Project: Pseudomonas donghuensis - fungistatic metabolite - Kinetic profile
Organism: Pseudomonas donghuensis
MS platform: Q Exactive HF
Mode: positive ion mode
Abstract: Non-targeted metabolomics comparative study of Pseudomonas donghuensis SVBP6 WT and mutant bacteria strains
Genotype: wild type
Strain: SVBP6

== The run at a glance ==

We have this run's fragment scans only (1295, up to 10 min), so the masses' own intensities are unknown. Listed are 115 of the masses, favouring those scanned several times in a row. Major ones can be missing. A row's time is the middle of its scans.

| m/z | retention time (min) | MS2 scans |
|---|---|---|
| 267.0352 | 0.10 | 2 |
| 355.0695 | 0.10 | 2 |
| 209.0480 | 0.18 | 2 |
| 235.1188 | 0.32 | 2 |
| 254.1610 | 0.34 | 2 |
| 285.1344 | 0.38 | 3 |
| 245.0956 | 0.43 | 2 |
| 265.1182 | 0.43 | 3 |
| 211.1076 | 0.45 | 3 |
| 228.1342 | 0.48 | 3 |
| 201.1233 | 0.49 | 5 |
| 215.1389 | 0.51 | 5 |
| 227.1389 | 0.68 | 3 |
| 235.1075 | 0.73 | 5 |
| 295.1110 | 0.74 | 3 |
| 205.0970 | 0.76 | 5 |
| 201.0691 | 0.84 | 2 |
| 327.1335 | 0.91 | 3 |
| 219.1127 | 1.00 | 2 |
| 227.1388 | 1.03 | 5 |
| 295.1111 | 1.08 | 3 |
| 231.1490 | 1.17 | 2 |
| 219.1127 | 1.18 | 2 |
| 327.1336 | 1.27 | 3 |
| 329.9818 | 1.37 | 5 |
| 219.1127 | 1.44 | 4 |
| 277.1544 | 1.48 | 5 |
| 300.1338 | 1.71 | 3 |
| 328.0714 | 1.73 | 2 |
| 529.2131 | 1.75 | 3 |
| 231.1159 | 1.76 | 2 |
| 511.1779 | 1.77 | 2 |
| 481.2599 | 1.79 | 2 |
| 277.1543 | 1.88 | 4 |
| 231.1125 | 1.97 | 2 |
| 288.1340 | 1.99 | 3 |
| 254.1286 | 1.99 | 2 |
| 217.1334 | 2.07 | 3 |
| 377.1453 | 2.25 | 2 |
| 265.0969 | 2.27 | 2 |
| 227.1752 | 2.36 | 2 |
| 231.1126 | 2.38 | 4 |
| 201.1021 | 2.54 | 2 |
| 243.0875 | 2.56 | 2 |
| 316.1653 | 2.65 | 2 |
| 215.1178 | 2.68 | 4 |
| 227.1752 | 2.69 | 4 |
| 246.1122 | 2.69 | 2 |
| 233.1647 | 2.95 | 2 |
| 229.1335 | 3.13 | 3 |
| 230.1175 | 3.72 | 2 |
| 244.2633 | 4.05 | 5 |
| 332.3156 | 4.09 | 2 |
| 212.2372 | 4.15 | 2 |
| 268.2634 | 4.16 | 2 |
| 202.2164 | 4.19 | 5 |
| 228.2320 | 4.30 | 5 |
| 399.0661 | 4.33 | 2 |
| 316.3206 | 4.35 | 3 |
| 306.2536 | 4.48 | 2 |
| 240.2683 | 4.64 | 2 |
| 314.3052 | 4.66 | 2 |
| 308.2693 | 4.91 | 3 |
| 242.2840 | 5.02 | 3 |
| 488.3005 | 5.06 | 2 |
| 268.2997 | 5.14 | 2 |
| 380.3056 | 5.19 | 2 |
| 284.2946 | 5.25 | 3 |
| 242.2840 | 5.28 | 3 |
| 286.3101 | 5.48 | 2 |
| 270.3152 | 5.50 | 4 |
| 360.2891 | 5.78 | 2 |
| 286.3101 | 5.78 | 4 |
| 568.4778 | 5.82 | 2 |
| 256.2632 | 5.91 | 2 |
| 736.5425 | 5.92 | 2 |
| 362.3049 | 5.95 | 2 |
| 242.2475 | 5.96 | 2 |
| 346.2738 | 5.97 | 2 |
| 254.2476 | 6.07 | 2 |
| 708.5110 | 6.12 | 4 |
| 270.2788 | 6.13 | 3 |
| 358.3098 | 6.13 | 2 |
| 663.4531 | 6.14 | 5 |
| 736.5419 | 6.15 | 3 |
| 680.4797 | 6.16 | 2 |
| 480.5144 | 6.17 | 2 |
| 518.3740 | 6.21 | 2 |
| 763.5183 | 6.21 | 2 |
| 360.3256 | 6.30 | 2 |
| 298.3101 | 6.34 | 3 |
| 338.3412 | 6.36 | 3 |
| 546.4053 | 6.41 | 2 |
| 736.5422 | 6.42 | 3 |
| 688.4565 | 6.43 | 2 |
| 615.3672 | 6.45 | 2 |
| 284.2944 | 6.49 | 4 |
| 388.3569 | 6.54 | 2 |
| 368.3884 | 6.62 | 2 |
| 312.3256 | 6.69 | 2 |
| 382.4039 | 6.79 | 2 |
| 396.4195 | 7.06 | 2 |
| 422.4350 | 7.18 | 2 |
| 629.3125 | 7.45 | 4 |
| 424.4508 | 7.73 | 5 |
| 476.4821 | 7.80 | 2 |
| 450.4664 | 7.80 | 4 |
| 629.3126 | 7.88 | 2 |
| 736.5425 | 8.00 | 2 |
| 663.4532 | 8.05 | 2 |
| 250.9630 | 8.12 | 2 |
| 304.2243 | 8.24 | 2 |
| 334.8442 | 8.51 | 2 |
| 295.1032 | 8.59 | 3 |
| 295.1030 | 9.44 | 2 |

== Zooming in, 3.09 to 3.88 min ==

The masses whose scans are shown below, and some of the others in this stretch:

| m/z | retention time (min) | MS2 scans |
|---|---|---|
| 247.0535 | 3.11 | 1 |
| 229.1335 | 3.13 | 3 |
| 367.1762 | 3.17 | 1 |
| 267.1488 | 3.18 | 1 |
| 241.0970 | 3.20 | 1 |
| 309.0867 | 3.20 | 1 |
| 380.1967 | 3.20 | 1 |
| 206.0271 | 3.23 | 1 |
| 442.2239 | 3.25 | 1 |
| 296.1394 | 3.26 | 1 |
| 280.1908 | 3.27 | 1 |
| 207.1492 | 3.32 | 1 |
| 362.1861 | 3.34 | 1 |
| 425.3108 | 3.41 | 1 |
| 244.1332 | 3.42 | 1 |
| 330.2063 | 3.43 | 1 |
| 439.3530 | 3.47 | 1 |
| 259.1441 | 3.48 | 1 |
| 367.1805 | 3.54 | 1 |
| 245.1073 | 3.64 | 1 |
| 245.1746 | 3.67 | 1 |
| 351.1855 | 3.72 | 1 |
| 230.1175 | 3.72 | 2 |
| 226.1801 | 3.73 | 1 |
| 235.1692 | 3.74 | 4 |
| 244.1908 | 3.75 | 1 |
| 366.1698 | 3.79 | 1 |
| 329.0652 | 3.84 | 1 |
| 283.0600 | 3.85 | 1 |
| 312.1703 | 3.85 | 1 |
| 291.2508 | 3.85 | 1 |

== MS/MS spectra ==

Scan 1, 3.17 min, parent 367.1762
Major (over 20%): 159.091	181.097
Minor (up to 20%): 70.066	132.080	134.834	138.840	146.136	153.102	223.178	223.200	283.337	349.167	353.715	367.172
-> Likely formula C20H22N4O3 ([M+H]+, ion C20H23N4O3+). Confidence 0.73. Class: Carboxylic acids and derivatives.
Peaks:
  367.172 = C20H23N4O3+ (precursor)
  181.097 = C9H13N2O2+
  159.091 = C10H11N2+
  153.102 = C8H13N2O+
  70.066 = C4H8N+

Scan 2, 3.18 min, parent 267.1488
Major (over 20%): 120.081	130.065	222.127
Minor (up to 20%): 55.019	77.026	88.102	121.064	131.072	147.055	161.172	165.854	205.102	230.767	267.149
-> The ion is C17H19N2O+. Confidence 0.99.
Peaks:
  267.149 = C17H19N2O+ (precursor)
  222.127 = C16H16N+ loss of CH3NO
  205.102 = C16H13+ loss of CH6N2O
  147.055 = C8H7N2O+
  131.072 = C9H9N+•
  130.065 = C9H8N+
  121.064 = C8H9O+
  120.081 = C8H10N+

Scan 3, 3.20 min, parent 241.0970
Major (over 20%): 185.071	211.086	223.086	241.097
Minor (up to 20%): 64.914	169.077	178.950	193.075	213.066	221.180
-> Likely formula C14H12N2O2 ([M+H]+, ion C14H13N2O2+). Confidence 1.00.
Peaks:
  241.097 = C14H13N2O2+ (precursor)
  223.086 = C14H11N2O+ loss of H2O
  213.066 = C12H9N2O2+ loss of C2H4
  211.086 = C13H11N2O+ loss of CH2O
  193.075 = C13H9N2+ loss of CH4O2
  185.071 = C11H9N2O+ loss of C3H4O
  169.077 = C11H9N2+ loss of C3H4O2
Chance of each structure for C14H12N2O2 [M+H]+:
  3-hydroxy-1-(9H-pyrido[3,4-b]indol-1-yl)propan-1-one, O=C(CCO)c1nccc2c1[nH]c1ccccc12 (in silico), p=21%
  not listed, p=79%

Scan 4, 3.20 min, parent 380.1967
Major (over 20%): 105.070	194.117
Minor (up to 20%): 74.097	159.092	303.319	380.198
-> Likely formula C22H25N3O3 ([M+H]+, ion C22H26N3O3+). Confidence 0.83.
Peaks:
  380.198 = C22H26N3O3+ (precursor)
  194.117 = C11H16NO2+
  159.092 = C10H11N2+
  105.070 = C8H9+
  74.097 = C4H12N+

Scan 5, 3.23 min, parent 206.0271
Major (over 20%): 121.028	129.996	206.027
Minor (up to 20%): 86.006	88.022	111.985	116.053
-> Likely formula C10H7NO2S ([M+H]+, ion C10H8NO2S+). Confidence 0.98. Class: Organooxygen compounds.
Peaks:
  206.027 = C10H8NO2S+ (precursor)
  129.996 = C4H4NO2S+ loss of C6H4
  121.028 = C7H5O2+ loss of C3H3NS
  86.006 = C3H4NS+
Chance of each structure for C10H7NO2S [M+H]+:
  (4-hydroxyphenyl)-(1,3-thiazol-2-yl)methanone, O=C(c1ccc(O)cc1)c1nccs1, p=44%
  (2-hydroxyphenyl)-(1,3-thiazol-2-yl)methanone, O=C(c1nccs1)c1ccccc1O, p=32%
  not listed, p=24%

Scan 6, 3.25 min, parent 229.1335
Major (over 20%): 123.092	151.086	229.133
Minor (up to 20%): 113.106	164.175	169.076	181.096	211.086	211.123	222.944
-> Likely formula C14H16N2O ([M+H]+, ion C14H17N2O+). Confidence 0.82.
Peaks:
  229.133 = C14H17N2O+ (precursor)
  211.123 = C14H15N2+ loss of H2O
  151.086 = C8H11N2O+ loss of C6H6
  123.092 = C7H11N2+

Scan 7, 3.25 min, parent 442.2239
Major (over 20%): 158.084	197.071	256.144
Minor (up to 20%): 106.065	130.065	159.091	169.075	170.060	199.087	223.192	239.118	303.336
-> Low-mass fragments fit 130.065 C9H8N+, 106.065 C7H8N+. Formula: undetermined. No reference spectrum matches.

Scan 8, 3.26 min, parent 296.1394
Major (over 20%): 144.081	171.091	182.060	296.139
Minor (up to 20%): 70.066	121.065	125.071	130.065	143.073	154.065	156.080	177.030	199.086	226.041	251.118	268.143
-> Likely formula C17H17N3O2 ([M+H]+, ion C17H18N3O2+). Confidence 0.98.
Peaks:
  296.139 = C17H18N3O2+ (precursor)
  199.086 = C12H11N2O+ loss of C5H7NO
  182.060 = C12H8NO+
  171.091 = C11H11N2+
  156.080 = C11H10N+
  154.065 = C11H8N+
  144.081 = C10H10N+
  130.065 = C9H8N+
  125.071 = C6H9N2O+
  70.066 = C4H8N+
Chance of each structure for C17H17N3O2 [M+H]+:
  O=C1C2Cc3c([nH]c4ccccc34)CN2C(=O)C2CCCN12, p=48%
  Cc1[nH]c2ccccc2c1C=C1NC(=O)C2CCCN2C1=O, p=5%
  O=C1C2Cc3c([nH]c4ccccc34)CN2C(=O)CN1C1CC1, p=4%
  not listed, p=43%

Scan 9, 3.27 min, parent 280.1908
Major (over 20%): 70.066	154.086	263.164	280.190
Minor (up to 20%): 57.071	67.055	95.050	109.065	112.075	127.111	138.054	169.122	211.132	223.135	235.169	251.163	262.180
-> The ion is C16H26NO3+. Confidence 1.00.
Peaks:
  280.190 = C16H26NO3+ (precursor)
  263.164 = C16H23O3+ loss of NH3
  262.180 = C16H24NO2+ loss of H2O
  235.169 = C15H23O2+ loss of CH3NO
  169.122 = C10H17O2+
  154.086 = C8H12NO2+
  138.054 = C7H8NO2+
  109.065 = C7H9O+
  95.050 = C6H7O+
  70.066 = C4H8N+
  57.071 = C4H9+

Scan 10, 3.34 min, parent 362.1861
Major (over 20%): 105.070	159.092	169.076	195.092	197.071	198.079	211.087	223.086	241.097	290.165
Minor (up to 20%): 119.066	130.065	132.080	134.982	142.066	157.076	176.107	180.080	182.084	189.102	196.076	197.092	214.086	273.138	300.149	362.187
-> Best ion formula, uncertain: C22H24N3O2+. Confidence 0.67.
Peaks:
  362.187 = C22H24N3O2+ (precursor)
  300.149 = C20H18N3+ loss of C2H6O2
  290.165 = C19H20N3+ loss of C3H4O2
  273.138 = C19H17N2+ loss of C3H7NO2
  241.097 = C14H13N2O2+
  223.086 = C14H11N2O+
  214.086 = C13H12NO2+
  211.087 = C13H11N2O+
  198.079 = C12H10N2O+•
  197.071 = C12H9N2O+
  196.076 = C13H10NO+
  195.092 = C13H11N2+
  189.102 = C11H13N2O+
  182.084 = C12H10N2+•
  180.080 = C13H10N+
  176.107 = C11H14NO+
  169.076 = C11H9N2+
  159.092 = C10H11N2+
  157.076 = C10H9N2+
  142.066 = C10H8N+
  132.080 = C9H10N+
  130.065 = C9H8N+
  105.070 = C8H9+

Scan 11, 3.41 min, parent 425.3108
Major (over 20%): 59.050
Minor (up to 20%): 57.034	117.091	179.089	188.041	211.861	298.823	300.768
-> PPG (7), CC(O)COC(C)COC(C)COC(C)COC(C)COC(C)COC(C)CO; C21H44O8, [M+H]+. No standard was run. Confidence 0.94. Class: Organooxygen compounds.
Peaks:
  117.091 = C6H13O2+
  59.050 = C3H7O+
  57.034 = C3H5O+
Chance of each structure for C21H44O8 [M+H]+:
  PPG (7), CC(O)COC(C)COC(C)COC(C)COC(C)COC(C)COC(C)CO, p=94%
  not listed, p=6%

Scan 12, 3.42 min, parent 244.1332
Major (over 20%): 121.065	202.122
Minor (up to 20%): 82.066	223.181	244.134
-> The ion is C15H18NO2+. Confidence 0.99.
Peaks:
  244.134 = C15H18NO2+ (precursor)
  202.122 = C13H16NO+ loss of C2H2O
  121.065 = C8H9O+
  82.066 = C5H8N+

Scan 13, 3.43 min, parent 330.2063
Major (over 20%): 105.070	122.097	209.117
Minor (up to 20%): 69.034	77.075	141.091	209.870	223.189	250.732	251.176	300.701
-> Likely formula C20H27NO3 ([M+H]+, ion C20H28NO3+). Confidence 0.81.
Peaks:
  209.117 = C12H17O3+
  141.091 = C8H13O2+
  122.097 = C8H12N+
  105.070 = C8H9+
  69.034 = C4H5O+

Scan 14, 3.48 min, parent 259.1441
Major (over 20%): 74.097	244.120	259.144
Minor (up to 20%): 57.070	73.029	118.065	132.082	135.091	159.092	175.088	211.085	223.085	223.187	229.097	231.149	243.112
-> The ion is C15H19N2O2+. Confidence 0.96.
Peaks:
  259.144 = C15H19N2O2+ (precursor)
  244.120 = C14H16N2O2+•
  231.149 = C14H19N2O+ loss of CO
  229.097 = C13H13N2O2+ loss of C2H6
  175.088 = C10H11N2O+ loss of C5H8O
  159.092 = C10H11N2+
  135.091 = C8H11N2+
  132.082 = C9H10N+
  118.065 = C8H8N+
  74.097 = C4H12N+
  73.029 = C3H5O2+
  57.070 = C4H9+

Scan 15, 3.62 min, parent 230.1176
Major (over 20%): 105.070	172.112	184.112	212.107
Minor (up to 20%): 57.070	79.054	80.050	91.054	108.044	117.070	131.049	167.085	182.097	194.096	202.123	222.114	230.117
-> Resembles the [M+H]+ spectrum of Enfenamic acid (O=C(O)c1ccccc1NCCc1ccccc1, m/z 242.1176); the precursor differs by -C. (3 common, 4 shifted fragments) Likely C14H15NO2, observed as [M+H]+. The formula is firmer than the structure.
Peaks:
  230.117 = C14H16NO2+ (precursor)
  212.107 = C14H14NO+ loss of H2O
  194.096 = C14H12N+ loss of 2 H2O
  184.112 = C13H14N+ loss of CH2O2
  182.097 = C13H12N+ loss of CH4O2
  108.044 = C6H6NO+
  105.070 = C8H9+
  91.054 = C7H7+
  79.054 = C6H7+

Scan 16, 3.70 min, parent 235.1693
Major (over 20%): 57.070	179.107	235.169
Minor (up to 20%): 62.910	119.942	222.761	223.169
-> Likely formula C15H22O2 ([M+H]+, ion C15H23O2+). Confidence 0.97.
Peaks:
  235.169 = C15H23O2+ (precursor)
  179.107 = C11H15O2+ loss of C4H8
  57.070 = C4H9+
Chance of each structure for C15H22O2 [M+H]+:
  3,5-Ditert-butyl-4-hydroxybenzaldehyde, CC(C)(C)c1cc(C=O)cc(C(C)(C)C)c1O, p=35%
  3,5-Di-tert-butylsalicylaldehyde, CC(C)(C)c1cc(C=O)c(O)c(C(C)(C)C)c1, p=5%
  1-(4-butoxyphenyl)pentan-1-one, CCCCOc1ccc(C(=O)CCCC)cc1, p=4%
  not listed, p=56%

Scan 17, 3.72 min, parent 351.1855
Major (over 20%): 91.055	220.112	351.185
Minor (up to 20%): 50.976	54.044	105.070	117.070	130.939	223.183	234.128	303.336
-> Best ion formula, uncertain: C25H23N2+. Confidence 0.71. Class: Indoles and derivatives.
Peaks:
  351.185 = C25H23N2+ (precursor)
  234.128 = C17H16N+
  220.112 = C16H14N+
  117.070 = C9H9+
  105.070 = C8H9+
  91.055 = C7H7+

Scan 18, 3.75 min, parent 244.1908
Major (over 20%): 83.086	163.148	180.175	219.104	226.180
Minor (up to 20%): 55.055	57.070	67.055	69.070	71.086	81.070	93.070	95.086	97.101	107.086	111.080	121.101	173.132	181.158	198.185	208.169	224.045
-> Likely formula C13H25NO3 ([M+H]+, ion C13H26NO3+). Confidence 0.97. Class: Fatty Acyls.
Peaks:
  226.180 = C13H24NO2+ loss of H2O
  198.185 = C12H24NO+ loss of CH2O2
  181.158 = C12H21O+ loss of CH5NO2
  180.175 = C12H22N+ loss of CH2O2 + H2O
  173.132 = C13H17+
  163.148 = C12H19+
  121.101 = C9H13+
  111.080 = C7H11O+
  107.086 = C8H11+
  97.101 = C7H13+
  95.086 = C7H11+
  93.070 = C7H9+
  83.086 = C6H11+
  81.070 = C6H9+
  71.086 = C5H11+
  69.070 = C5H9+
  67.055 = C5H7+
  57.070 = C4H9+
  55.055 = C4H7+
Chance of each structure for C13H25NO3 [M+H]+:
  13-amino-13-oxotridecanoic acid, NC(=O)CCCCCCCCCCCC(=O)O (in silico), p=21%
  not listed, p=79%

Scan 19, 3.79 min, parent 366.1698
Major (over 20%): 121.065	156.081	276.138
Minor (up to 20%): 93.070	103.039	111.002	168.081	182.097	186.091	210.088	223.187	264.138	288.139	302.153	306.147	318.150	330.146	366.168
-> The ion is C22H24NO4+. Confidence 0.95.
Peaks:
  366.168 = C22H24NO4+ (precursor)
  288.139 = C20H18NO+ loss of C2H6O3
  276.138 = C19H18NO+ loss of C3H6O3
  264.138 = C18H18NO+
  186.091 = C12H12NO+
  182.097 = C13H12N+
  168.081 = C12H10N+
  156.081 = C11H10N+
  121.065 = C8H9O+
  103.039 = C4H7O3+
  93.070 = C7H9+

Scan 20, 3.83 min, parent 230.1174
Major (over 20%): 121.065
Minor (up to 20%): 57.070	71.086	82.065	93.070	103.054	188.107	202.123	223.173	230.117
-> Likely formula C14H15NO2 ([M+H]+, ion C14H16NO2+). Confidence 0.82.
Peaks:
  230.117 = C14H16NO2+ (precursor)
  202.123 = C13H16NO+ loss of CO
  188.107 = C12H14NO+ loss of C2H2O
  121.065 = C8H9O+
  93.070 = C7H9+
  82.065 = C5H8N+
Chance of each structure for C14H15NO2 [M+H]+:
  Cc1ccc(C=O)n1CCc1ccc(O)cc1 (in silico), p=12%
  not listed, p=88%

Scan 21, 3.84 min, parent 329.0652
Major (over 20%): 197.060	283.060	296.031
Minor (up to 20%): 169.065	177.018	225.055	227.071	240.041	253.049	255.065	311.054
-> Likely formula C17H12O7 ([M+H]+, ion C17H13O7+). Confidence 0.96.
Peaks:
  311.054 = C17H11O6+ loss of H2O
  283.060 = C16H11O5+ loss of CH2O2
  255.065 = C15H11O4+ loss of C2H2O3
  227.071 = C14H11O3+
  225.055 = C14H9O3+
  197.060 = C13H9O2+
  177.018 = C9H5O4+
  169.065 = C12H9O+

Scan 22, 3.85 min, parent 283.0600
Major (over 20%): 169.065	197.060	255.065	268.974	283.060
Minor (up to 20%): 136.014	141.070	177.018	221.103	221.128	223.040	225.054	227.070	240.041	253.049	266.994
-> The ion is C16H11O5+. Confidence 1.00.
Peaks:
  283.060 = C16H11O5+ (precursor)
  255.065 = C15H11O4+ loss of CO
  253.049 = C15H9O4+ loss of CH2O
  240.041 = C14H8O4+•
  227.070 = C14H11O3+ loss of C2O2
  225.054 = C14H9O3+ loss of C2H2O2
  197.060 = C13H9O2+ loss of C3H2O3
  177.018 = C9H5O4+
  169.065 = C12H9O+

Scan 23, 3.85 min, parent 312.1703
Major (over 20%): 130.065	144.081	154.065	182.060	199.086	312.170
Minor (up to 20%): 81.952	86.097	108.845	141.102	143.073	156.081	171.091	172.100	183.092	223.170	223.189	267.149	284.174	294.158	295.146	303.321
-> The ion is C18H22N3O2+. Confidence 1.00.
Peaks:
  312.170 = C18H22N3O2+ (precursor)
  267.149 = C17H19N2O+ loss of CH3NO
  199.086 = C12H11N2O+
  183.092 = C12H11N2+
  182.060 = C12H8NO+
  171.091 = C11H11N2+
  156.081 = C11H10N+
  154.065 = C11H8N+
  144.081 = C10H10N+
  143.073 = C10H9N+•
  141.102 = C7H13N2O+
  130.065 = C9H8N+
  86.097 = C5H12N+

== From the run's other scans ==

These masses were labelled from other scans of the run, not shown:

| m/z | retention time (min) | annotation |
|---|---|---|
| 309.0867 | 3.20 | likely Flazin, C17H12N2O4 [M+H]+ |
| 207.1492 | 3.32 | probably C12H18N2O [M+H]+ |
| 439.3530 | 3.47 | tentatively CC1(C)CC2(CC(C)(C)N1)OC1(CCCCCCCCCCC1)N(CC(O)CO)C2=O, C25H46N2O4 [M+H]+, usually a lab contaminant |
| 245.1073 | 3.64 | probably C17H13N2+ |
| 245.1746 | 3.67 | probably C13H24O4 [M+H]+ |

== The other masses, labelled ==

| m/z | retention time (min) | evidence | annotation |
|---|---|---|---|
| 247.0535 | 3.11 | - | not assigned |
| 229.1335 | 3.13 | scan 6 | probably C14H16N2O [M+H]+ |
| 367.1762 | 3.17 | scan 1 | probably C20H22N4O3 [M+H]+ |
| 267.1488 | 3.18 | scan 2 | C17H19N2O+ |
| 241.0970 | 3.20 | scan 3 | probably C14H12N2O2 [M+H]+ |
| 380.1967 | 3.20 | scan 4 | probably C22H25N3O3 [M+H]+ |
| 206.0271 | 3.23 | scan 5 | probably C10H7NO2S [M+H]+ |
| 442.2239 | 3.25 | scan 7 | not assigned |
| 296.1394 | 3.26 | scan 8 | probably C17H17N3O2 [M+H]+ |
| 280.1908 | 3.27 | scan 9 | C16H26NO3+ |
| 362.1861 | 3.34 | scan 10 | tentatively C22H24N3O2+ |
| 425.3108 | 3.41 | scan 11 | PPG (7), C21H44O8 [M+H]+, usually a lab contaminant |
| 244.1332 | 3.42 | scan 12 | C15H18NO2+ |
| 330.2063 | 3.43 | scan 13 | probably C20H27NO3 [M+H]+ |
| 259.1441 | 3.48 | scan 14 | C15H19N2O2+ |
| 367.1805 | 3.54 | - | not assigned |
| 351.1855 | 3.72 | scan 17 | tentatively C25H23N2+ |
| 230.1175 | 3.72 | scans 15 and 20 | probably C14H15NO2 [M+H]+ |
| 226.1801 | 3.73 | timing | probably [M+H-H2O]+ of the molecule that gives 244.1908 (C13H25NO3) |
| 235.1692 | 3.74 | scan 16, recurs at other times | probably C15H22O2 [M+H]+ (perhaps background, or a peak's tail) |
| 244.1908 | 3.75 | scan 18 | probably C13H25NO3 [M+H]+ |
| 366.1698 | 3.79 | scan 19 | C22H24NO4+ |
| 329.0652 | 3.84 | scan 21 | probably C17H12O7 [M+H]+ |
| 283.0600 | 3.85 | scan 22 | C16H11O5+ |
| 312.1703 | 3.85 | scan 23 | C18H22N3O2+ |
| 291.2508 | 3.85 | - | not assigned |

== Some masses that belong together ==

- At 3.75 min, 2 masses probably come from one molecule, C13H25NO3: 244.1908 [M+H]+ and 226.1801 [M+H-H2O]+.